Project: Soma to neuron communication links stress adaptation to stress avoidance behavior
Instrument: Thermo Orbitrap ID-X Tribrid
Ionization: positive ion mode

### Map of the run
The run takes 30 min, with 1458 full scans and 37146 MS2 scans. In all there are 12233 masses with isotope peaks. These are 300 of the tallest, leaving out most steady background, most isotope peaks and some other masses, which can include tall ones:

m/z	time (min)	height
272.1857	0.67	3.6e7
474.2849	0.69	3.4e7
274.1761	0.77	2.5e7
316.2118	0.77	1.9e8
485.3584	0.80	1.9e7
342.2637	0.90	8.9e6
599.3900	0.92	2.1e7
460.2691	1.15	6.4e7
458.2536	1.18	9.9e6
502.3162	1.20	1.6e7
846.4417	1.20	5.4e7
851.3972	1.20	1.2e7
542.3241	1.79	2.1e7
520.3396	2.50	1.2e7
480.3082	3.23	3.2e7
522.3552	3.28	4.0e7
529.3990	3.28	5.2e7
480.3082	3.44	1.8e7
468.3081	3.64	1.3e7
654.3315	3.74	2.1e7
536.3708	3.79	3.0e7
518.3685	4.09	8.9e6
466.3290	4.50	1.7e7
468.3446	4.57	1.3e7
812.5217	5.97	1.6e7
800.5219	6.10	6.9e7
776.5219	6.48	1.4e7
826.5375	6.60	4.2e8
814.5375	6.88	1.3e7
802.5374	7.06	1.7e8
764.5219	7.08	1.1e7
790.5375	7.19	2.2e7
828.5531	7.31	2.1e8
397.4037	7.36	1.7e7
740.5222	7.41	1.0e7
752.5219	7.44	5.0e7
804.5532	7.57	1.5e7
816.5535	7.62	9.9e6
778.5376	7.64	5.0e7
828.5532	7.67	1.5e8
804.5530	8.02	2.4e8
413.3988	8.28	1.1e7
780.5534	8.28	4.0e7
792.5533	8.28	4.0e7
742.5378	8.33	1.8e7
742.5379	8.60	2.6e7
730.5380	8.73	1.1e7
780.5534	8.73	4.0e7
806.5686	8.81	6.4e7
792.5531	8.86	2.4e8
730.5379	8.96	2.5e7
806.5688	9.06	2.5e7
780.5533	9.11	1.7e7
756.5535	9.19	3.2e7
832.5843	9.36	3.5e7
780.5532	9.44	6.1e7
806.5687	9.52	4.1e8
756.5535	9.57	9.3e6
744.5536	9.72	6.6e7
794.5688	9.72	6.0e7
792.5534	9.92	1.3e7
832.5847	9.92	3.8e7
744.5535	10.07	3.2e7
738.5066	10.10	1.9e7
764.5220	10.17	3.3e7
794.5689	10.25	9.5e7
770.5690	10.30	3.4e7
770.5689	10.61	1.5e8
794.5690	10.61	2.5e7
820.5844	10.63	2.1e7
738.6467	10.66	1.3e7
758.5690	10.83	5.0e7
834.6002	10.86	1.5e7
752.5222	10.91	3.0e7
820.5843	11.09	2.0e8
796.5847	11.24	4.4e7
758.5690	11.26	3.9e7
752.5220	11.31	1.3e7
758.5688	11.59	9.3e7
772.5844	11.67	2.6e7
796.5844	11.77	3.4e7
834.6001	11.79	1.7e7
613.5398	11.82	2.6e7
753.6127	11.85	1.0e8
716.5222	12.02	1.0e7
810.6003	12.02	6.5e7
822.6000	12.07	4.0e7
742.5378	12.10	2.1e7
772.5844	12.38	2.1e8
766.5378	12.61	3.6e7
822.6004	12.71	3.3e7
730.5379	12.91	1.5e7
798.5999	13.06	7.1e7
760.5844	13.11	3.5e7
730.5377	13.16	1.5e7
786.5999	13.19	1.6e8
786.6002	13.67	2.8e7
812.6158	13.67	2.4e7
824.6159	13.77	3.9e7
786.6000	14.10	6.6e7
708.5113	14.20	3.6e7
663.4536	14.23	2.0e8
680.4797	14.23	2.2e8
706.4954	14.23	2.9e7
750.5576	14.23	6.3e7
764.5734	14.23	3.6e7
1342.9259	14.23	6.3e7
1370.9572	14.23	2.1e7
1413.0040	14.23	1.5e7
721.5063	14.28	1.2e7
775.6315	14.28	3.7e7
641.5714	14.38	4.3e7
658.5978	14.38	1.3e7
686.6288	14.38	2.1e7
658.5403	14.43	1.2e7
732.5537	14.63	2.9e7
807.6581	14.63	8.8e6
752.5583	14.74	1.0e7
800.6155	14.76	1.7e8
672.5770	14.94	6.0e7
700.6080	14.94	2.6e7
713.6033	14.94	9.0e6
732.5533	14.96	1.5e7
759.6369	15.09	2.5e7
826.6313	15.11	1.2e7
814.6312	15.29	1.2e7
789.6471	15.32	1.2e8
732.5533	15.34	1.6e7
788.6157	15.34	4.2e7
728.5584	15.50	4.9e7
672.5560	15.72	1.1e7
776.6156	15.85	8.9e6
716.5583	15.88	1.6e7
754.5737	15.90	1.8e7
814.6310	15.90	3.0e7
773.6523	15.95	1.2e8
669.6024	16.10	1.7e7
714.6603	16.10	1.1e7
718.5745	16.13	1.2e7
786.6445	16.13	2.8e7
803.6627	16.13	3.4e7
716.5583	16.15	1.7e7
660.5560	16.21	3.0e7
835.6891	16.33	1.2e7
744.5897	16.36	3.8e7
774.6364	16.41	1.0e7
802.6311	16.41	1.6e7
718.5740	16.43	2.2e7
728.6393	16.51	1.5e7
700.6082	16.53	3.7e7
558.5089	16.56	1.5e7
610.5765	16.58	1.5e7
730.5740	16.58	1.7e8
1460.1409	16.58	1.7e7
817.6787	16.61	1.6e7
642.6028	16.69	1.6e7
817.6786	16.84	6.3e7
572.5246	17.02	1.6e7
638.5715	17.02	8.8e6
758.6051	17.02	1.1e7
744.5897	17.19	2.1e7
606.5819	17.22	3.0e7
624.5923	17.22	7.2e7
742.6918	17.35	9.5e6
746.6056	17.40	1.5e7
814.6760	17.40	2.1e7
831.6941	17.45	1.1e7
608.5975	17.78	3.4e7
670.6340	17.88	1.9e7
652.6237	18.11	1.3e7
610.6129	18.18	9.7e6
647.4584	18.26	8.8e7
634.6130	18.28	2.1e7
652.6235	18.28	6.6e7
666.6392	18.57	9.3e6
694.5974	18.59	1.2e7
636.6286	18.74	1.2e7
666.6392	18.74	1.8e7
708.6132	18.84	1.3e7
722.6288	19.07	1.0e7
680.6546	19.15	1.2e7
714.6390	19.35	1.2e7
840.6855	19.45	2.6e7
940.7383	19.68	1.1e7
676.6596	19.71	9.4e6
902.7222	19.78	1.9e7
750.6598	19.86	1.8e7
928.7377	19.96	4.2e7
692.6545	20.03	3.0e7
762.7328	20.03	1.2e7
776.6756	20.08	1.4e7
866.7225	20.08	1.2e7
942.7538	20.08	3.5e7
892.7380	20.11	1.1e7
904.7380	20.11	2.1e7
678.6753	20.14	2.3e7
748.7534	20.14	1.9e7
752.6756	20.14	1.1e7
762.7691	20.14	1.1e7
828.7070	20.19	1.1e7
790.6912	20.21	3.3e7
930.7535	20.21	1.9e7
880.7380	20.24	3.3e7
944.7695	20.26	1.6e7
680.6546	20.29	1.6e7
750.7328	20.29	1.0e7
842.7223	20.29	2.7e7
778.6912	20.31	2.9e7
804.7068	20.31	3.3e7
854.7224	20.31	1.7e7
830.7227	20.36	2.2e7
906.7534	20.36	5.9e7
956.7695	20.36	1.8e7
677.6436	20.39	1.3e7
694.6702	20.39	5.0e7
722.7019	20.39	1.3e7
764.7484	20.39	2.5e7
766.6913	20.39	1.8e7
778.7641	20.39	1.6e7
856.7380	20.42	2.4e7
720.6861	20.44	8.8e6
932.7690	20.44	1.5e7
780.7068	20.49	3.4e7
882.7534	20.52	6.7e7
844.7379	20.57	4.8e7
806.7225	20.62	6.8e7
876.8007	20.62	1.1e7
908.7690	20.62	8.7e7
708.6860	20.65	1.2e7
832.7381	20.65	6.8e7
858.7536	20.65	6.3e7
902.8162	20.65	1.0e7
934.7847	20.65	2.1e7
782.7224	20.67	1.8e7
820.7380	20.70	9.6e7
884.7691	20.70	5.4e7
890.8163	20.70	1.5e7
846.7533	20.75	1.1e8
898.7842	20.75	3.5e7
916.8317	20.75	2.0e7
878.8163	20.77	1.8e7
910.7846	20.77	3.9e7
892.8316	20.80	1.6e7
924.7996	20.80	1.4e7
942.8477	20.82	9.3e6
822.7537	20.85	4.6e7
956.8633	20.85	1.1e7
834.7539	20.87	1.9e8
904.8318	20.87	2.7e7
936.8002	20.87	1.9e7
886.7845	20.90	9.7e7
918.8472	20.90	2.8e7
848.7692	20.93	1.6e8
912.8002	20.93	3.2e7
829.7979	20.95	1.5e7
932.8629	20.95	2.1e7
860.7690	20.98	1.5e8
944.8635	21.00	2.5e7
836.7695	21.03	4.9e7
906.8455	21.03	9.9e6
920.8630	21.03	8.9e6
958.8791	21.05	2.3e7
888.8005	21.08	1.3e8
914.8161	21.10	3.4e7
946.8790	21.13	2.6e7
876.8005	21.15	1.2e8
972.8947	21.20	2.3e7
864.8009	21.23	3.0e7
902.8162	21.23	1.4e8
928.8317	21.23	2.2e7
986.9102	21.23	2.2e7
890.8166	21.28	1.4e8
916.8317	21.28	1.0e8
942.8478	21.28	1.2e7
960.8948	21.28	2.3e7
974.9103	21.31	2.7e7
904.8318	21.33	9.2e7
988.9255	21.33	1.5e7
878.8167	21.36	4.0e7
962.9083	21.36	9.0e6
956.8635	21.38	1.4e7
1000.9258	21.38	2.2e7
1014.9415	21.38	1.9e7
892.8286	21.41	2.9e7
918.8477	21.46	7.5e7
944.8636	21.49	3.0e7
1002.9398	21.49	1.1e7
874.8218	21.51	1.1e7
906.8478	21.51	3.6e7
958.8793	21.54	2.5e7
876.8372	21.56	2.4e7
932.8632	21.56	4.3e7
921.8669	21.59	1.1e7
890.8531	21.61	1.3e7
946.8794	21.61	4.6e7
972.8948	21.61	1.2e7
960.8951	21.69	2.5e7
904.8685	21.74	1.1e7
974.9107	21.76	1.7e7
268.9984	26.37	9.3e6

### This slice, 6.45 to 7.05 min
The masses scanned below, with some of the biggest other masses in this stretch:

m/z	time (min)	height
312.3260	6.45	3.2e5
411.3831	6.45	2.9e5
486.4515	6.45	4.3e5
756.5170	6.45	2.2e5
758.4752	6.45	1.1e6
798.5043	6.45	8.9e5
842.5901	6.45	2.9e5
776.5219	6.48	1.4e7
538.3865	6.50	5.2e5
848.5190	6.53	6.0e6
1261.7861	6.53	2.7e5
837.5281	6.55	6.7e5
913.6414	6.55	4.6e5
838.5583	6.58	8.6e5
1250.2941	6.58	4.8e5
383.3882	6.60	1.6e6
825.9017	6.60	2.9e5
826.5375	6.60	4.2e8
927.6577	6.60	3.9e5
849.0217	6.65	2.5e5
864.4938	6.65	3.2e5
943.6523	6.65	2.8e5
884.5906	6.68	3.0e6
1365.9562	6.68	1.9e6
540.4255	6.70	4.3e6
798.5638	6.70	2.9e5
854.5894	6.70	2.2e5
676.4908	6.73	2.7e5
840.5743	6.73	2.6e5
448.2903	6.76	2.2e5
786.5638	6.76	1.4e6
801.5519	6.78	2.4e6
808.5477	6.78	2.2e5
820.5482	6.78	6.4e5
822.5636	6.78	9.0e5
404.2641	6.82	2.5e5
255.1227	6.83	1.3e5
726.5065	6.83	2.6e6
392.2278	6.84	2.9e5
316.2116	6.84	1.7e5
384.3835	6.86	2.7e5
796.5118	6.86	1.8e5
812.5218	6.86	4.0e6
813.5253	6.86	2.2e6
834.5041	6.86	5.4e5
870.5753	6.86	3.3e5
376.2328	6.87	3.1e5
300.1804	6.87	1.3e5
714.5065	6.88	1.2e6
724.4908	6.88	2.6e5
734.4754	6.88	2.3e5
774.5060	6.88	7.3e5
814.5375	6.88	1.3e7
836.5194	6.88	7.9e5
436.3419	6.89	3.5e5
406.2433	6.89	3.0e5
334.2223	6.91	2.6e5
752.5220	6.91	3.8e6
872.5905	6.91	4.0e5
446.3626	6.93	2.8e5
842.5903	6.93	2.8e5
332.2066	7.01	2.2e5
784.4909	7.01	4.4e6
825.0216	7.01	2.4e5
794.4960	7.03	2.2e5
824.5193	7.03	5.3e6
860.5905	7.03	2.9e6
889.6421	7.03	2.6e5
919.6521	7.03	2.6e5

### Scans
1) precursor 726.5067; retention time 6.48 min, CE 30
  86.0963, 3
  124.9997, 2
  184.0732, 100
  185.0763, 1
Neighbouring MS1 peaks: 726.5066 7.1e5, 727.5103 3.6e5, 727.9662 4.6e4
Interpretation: C40H73NO8P+; most likely C40H72NO8P as [M+H]+. No structure assigned. (p = 0.95).
Fragment ions: 184.0732 = C5H15NO4P+

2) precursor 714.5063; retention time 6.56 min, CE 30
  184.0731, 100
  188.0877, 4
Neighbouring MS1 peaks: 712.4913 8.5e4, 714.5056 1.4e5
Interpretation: Best ion formula, uncertain: C39H73NO8P+.
Fragment ions: 184.0731 = C5H15NO4P+

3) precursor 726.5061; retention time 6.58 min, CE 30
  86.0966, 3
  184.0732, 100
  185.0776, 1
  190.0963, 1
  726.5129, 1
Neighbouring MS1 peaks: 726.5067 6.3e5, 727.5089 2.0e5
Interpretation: C40H73NO8P+; most likely C40H72NO8P as [M+H]+. No structure assigned. (p = 0.95).
Fragment ions: 726.5129 = precursor; 184.0732 = C5H15NO4P+

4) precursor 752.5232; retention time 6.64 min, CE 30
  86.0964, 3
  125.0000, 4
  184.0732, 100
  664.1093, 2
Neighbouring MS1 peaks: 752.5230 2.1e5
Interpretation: [M+H]+ of PC 34:5, C42H74NO8P. (p = 0.99).
Fragment ions: 184.0732 = C5H15NO4P+

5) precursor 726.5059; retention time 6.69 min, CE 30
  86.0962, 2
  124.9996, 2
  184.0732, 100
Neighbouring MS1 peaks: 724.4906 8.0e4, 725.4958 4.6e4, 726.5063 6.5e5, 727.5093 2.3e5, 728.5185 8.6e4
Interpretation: C40H73NO8P+; most likely C40H72NO8P as [M+H]+. No structure assigned. (p = 1.00).
Fragment ions: 184.0732 = C5H15NO4P+

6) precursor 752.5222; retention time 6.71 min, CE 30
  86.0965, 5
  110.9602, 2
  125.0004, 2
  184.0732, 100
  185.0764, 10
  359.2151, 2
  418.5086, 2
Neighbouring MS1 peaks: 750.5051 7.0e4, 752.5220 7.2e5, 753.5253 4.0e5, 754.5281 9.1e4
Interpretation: Lipid: PC 34:5 (C42H74NO8P, [M+H]+).
Fragment ions: 184.0732 = C5H15NO4P+; 86.0965 = C5H12N+

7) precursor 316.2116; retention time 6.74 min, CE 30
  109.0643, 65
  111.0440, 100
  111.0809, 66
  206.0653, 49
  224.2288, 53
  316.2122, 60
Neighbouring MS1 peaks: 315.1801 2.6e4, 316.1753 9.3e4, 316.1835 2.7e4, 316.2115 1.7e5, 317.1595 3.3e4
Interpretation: Ion formula C16H30NO5+; adduct and structure open. (p = 0.91).
Fragment ions: 316.2122 = precursor; 111.0809 = C7H11O+; 111.0440 = C6H7O2+; 109.0643 = C7H9O+

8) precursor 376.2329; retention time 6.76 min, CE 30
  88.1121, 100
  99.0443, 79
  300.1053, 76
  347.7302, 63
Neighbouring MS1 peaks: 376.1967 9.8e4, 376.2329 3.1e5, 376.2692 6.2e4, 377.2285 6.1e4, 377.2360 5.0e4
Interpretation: Best ion formula, uncertain: C18H34NO7+. A better scan would help confirm this. (p = 0.86).
Fragment ions: 99.0443 = C5H7O2+; 88.1121 = C5H14N+

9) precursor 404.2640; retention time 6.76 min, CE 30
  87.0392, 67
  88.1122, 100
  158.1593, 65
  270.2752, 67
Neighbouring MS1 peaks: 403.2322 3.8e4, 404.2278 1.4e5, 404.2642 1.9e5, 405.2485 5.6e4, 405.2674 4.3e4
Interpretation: Best ion formula, uncertain: C20H38NO7+. A better scan would help confirm this.

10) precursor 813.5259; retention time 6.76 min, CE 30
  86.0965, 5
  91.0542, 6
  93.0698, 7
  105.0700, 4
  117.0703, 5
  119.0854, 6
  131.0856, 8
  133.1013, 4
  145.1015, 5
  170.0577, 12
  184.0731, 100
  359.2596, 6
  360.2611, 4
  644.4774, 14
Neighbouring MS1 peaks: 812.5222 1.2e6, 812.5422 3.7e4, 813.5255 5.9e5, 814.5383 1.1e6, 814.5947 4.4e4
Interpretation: [M+H]+ of C47H74NO8P; a weak lead is CCC=CCC=CCC=CCC=CCC=CCCCC(=O)OCC(COP(=O)(O)OCCN(C)C)OC(=O)CCCC=CCC=CCC=CCC=CCC=CCC or something close to it. The selected precursor is its M+1 isotope peak. (p = 0.66)

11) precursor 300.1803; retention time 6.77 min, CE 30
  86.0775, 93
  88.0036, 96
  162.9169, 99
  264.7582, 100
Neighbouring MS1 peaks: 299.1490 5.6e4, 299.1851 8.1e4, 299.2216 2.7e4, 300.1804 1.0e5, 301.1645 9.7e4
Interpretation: Best ion formula, uncertain: C15H26NO5+. A better scan would help confirm this. Much of the strong signal is not assigned to this ion.

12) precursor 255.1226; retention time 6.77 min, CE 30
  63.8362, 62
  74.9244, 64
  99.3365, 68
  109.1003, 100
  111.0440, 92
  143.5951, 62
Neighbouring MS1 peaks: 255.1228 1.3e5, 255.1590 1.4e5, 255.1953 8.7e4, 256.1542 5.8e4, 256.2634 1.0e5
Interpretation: Best ion formula, uncertain: C13H19O5+. Much of the strong signal is not assigned to this ion. The spectrum may be mixed.

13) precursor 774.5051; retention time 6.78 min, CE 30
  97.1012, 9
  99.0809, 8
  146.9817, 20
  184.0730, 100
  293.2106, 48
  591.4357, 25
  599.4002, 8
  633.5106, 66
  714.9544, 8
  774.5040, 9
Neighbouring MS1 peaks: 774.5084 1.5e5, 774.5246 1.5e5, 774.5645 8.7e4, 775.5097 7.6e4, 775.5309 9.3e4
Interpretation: Ion formula C42H74NNaO8P+; adduct and structure open. (p = 0.94) Likely class: Glycerophospholipids. A better scan would help confirm this. The spectrum may be mixed.
Fragment ions: 774.5040 = precursor; 293.2106 = C18H29O3+; 146.9817 = C2H5NaO4P+; 99.0809 = C6H11O+; 97.1012 = C7H13+

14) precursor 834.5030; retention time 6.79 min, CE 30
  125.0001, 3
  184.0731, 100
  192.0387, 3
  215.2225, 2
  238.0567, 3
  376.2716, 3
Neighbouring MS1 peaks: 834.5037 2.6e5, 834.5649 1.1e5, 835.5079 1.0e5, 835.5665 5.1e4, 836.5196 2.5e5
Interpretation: Tentatively the lipid PC 36:5;O (C44H78NO9P, [M+K]+). Another ion of the same compound would help confirm this. (p = 0.60)

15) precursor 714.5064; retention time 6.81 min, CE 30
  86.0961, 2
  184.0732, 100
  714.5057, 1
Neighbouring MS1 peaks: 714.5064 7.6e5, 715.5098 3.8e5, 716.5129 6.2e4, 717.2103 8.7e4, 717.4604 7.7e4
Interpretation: Best ion formula, uncertain: C39H73NO8P+.
Fragment ions: 714.5057 = precursor; 184.0732 = C5H15NO4P+

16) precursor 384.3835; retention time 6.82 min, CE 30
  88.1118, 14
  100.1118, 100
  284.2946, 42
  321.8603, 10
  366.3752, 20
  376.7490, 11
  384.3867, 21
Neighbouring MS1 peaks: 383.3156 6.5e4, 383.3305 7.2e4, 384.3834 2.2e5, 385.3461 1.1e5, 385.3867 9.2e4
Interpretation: C24H50NO2+; most likely C24H49NO2 as [M+H]+. No structure assigned. (p = 0.88).
Fragment ions: 384.3867 = precursor; 284.2946 = C18H38NO+; 100.1118 = C6H14N+; 88.1118 = C5H14N+

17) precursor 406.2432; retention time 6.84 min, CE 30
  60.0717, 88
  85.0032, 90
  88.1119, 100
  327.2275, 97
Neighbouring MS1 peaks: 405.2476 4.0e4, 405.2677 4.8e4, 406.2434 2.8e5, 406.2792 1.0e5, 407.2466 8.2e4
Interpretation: Best ion formula, uncertain: C19H36NO8+. A better scan would help confirm this.

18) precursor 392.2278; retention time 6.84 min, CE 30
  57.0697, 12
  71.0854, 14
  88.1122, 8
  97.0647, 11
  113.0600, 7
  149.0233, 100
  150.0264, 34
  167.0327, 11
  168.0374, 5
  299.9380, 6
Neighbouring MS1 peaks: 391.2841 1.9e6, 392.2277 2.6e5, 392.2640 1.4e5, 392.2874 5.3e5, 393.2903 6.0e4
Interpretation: Best ion formula, uncertain: C18H34NO8+. This spectrum alone may not be enough to confirm it. (p = 0.73) The spectrum may be mixed.
Fragment ions: 167.0327 = C8H7O4+; 149.0233 = C8H5O3+; 113.0600 = C6H9O2+; 97.0647 = C6H9O+; 71.0854 = C5H11+; 57.0697 = C4H9+

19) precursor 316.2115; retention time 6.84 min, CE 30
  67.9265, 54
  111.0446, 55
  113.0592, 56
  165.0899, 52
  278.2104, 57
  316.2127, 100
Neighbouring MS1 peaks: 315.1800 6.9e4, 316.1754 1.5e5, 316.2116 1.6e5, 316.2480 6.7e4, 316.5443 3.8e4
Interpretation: Ion formula C16H30NO5+; adduct and structure open. A better scan would help confirm this. (p = 0.93) The spectrum may be mixed.
Fragment ions: 316.2127 = precursor; 165.0899 = C10H13O2+; 113.0592 = C6H9O2+; 111.0446 = C6H7O2+

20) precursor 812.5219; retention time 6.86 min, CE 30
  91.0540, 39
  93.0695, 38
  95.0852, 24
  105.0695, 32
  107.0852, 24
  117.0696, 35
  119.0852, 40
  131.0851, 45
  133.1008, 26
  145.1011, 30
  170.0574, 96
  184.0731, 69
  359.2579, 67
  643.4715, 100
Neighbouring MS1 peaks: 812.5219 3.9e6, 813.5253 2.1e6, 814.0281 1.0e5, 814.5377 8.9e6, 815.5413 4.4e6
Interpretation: Ion formula C47H75NO8P+; adduct and structure open. (p = 1.00).
Fragment ions: 643.4715 = C43H63O4+; 359.2579 = C23H35O3+; 184.0731 = C5H15NO4P+; 170.0574 = C4H13NO4P+; 145.1011 = C11H13+; 133.1008 = C10H13+; 131.0851 = C10H11+; 119.0852 = C9H11+; 117.0696 = C9H9+; 107.0852 = C8H11+; 105.0695 = C8H9+; 95.0852 = C7H11+; 93.0695 = C7H9+; 91.0540 = C7H7+

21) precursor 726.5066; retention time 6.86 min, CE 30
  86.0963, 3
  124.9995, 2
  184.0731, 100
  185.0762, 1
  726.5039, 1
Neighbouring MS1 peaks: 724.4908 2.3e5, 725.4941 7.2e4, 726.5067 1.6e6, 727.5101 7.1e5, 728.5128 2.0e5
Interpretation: C40H73NO8P+; most likely C40H72NO8P as [M+H]+. No structure assigned. (p = 0.95). Likely class: Glycerophospholipids.
Fragment ions: 726.5039 = precursor; 184.0731 = C5H15NO4P+

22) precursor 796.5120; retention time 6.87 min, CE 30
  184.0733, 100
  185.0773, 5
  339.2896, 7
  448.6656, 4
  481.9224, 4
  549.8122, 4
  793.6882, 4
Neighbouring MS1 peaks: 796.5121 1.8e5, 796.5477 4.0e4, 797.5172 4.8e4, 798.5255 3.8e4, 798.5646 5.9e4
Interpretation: [M+H]+ of PS 37:5, C43H74NO10P. (p = 0.91).
Fragment ions: 339.2896 = C21H39O3+; 184.0733 = C5H15NO4P+

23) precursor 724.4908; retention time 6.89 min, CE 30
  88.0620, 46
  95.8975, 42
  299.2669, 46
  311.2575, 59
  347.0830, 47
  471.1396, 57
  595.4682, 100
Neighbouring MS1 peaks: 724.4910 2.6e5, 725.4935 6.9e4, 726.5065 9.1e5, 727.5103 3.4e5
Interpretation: Best ion formula, uncertain: C40H71NO8P+. A better scan would help confirm this.

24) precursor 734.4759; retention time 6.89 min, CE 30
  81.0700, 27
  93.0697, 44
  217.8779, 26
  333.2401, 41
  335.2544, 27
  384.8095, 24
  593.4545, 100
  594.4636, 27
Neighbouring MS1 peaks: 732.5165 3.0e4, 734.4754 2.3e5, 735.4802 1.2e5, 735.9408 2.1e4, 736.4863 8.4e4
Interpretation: Level 3: PE 36:7 | C41H68NO8P | [M+H]+.
Fragment ions: 594.4636 = C35H65NO4P+; 593.4545 = C39H61O4+; 93.0697 = C7H9+; 81.0700 = C6H9+

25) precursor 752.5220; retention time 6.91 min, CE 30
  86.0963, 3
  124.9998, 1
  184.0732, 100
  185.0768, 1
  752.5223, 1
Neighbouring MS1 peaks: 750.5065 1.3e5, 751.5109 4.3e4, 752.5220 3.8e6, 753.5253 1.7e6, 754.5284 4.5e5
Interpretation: C42H75NO8P+; most likely C42H74NO8P as [M+H]+. No structure assigned. (p = 0.99). Likely class: Glycerophospholipids.
Fragment ions: 752.5223 = precursor; 184.0732 = C5H15NO4P+

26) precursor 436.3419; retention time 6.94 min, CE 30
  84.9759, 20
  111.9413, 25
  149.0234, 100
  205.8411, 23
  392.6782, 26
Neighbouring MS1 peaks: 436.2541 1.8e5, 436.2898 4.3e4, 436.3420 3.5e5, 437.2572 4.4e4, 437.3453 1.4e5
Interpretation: Ion formula C26H46NO4+; adduct and structure open. (p = 0.90).
Fragment ions: 149.0234 = C8H5O3+

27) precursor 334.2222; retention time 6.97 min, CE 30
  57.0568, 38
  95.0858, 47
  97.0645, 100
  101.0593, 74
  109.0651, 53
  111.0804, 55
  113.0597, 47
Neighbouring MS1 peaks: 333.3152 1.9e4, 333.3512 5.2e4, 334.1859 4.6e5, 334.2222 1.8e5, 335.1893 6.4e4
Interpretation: Ion formula C16H32NO6+; adduct and structure open. (p = 0.92).
Fragment ions: 113.0597 = C6H9O2+; 111.0804 = C7H11O+; 109.0651 = C7H9O+; 101.0593 = C5H9O2+; 97.0645 = C6H9O+; 95.0858 = C7H11+

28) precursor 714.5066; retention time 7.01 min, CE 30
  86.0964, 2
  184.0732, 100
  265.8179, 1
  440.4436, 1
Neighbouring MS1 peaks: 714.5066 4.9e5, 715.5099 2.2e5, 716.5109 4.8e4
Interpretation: Best ion formula, uncertain: C39H73NO8P+.
Fragment ions: 184.0732 = C5H15NO4P+

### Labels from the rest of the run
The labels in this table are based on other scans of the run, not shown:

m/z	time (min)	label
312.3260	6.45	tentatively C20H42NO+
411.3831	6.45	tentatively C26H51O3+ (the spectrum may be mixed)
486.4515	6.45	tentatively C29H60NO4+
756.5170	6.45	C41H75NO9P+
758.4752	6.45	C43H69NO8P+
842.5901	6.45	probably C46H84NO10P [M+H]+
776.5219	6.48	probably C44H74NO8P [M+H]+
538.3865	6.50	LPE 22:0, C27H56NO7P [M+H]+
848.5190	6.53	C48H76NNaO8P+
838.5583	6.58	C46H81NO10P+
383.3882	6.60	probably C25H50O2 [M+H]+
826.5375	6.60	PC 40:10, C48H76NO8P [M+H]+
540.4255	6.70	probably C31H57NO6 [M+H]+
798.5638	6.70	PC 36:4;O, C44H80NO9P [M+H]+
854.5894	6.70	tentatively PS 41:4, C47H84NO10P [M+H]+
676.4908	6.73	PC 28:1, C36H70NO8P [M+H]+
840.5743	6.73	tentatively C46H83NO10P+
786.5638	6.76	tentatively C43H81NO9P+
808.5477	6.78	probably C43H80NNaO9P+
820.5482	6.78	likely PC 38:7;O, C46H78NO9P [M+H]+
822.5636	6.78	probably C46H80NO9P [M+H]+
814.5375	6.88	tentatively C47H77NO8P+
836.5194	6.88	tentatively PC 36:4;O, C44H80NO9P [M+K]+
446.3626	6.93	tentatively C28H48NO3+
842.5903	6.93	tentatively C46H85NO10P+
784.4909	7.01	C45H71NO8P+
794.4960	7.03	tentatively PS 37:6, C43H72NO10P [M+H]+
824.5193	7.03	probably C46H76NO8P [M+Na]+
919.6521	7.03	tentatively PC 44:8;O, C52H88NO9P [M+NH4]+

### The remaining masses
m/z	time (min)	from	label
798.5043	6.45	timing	probably [M+Na]+ of the molecule that gives 776.5219 (C44H74NO8P)
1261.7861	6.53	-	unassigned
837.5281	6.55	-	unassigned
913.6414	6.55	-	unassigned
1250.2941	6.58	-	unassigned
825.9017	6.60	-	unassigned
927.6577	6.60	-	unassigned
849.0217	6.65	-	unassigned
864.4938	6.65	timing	probably [M+K]+ of the molecule that gives 826.5375 (PC 40:10)
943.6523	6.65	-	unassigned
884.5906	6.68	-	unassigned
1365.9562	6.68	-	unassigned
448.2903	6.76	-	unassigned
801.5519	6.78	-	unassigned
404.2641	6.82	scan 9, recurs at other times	tentatively C20H38NO7+ (perhaps background, or a peak's tail)
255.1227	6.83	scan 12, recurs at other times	tentatively C13H19O5+ (the spectrum may be mixed) (perhaps background, or a peak's tail)
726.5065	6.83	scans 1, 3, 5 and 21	probably C40H72NO8P [M+H]+
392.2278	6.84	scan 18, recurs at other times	tentatively C18H34NO8+ (the spectrum may be mixed) (perhaps background, or a peak's tail)
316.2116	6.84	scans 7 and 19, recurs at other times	C16H30NO5+ (perhaps background, or a peak's tail)
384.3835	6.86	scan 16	probably C24H49NO2 [M+H]+
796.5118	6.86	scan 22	PS 37:5, C43H74NO10P [M+H]+
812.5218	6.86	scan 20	C47H75NO8P+
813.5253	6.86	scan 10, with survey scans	probably an isotope peak of 812.5218
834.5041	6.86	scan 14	tentatively PC 36:5;O, C44H78NO9P [M+K]+
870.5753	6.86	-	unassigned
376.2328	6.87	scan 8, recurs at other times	tentatively C18H34NO7+ (perhaps background, or a peak's tail)
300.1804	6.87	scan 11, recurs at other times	tentatively C15H26NO5+ (the spectrum may be mixed) (perhaps background, or a peak's tail)
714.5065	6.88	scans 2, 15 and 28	tentatively C39H73NO8P+
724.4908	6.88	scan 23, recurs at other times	tentatively C40H71NO8P+ (perhaps background, or a peak's tail)
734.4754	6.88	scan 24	PE 36:7, C41H68NO8P [M+H]+
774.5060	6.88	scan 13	probably C42H74NNaO8P+ (the spectrum may be mixed)
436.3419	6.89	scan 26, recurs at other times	C26H46NO4+ (perhaps background, or a peak's tail)
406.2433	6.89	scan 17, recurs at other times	tentatively C19H36NO8+ (perhaps background, or a peak's tail)
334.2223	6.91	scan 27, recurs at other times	C16H32NO6+ (perhaps background, or a peak's tail)
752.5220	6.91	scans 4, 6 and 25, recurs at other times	PC 34:5, C42H74NO8P [M+H]+ (perhaps background, or a peak's tail)
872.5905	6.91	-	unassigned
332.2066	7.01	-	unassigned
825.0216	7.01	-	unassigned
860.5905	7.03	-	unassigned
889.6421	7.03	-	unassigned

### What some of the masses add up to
- At 6.48 min, 2 masses probably come from one molecule, C44H74NO8P: 776.5219 [M+H]+ and 798.5043 [M+Na]+.
- At 6.60 min, 2 masses probably come from one molecule, PC 40:10 (C48H76NO8P): 826.5375 [M+H]+ and 864.4938 [M+K]+.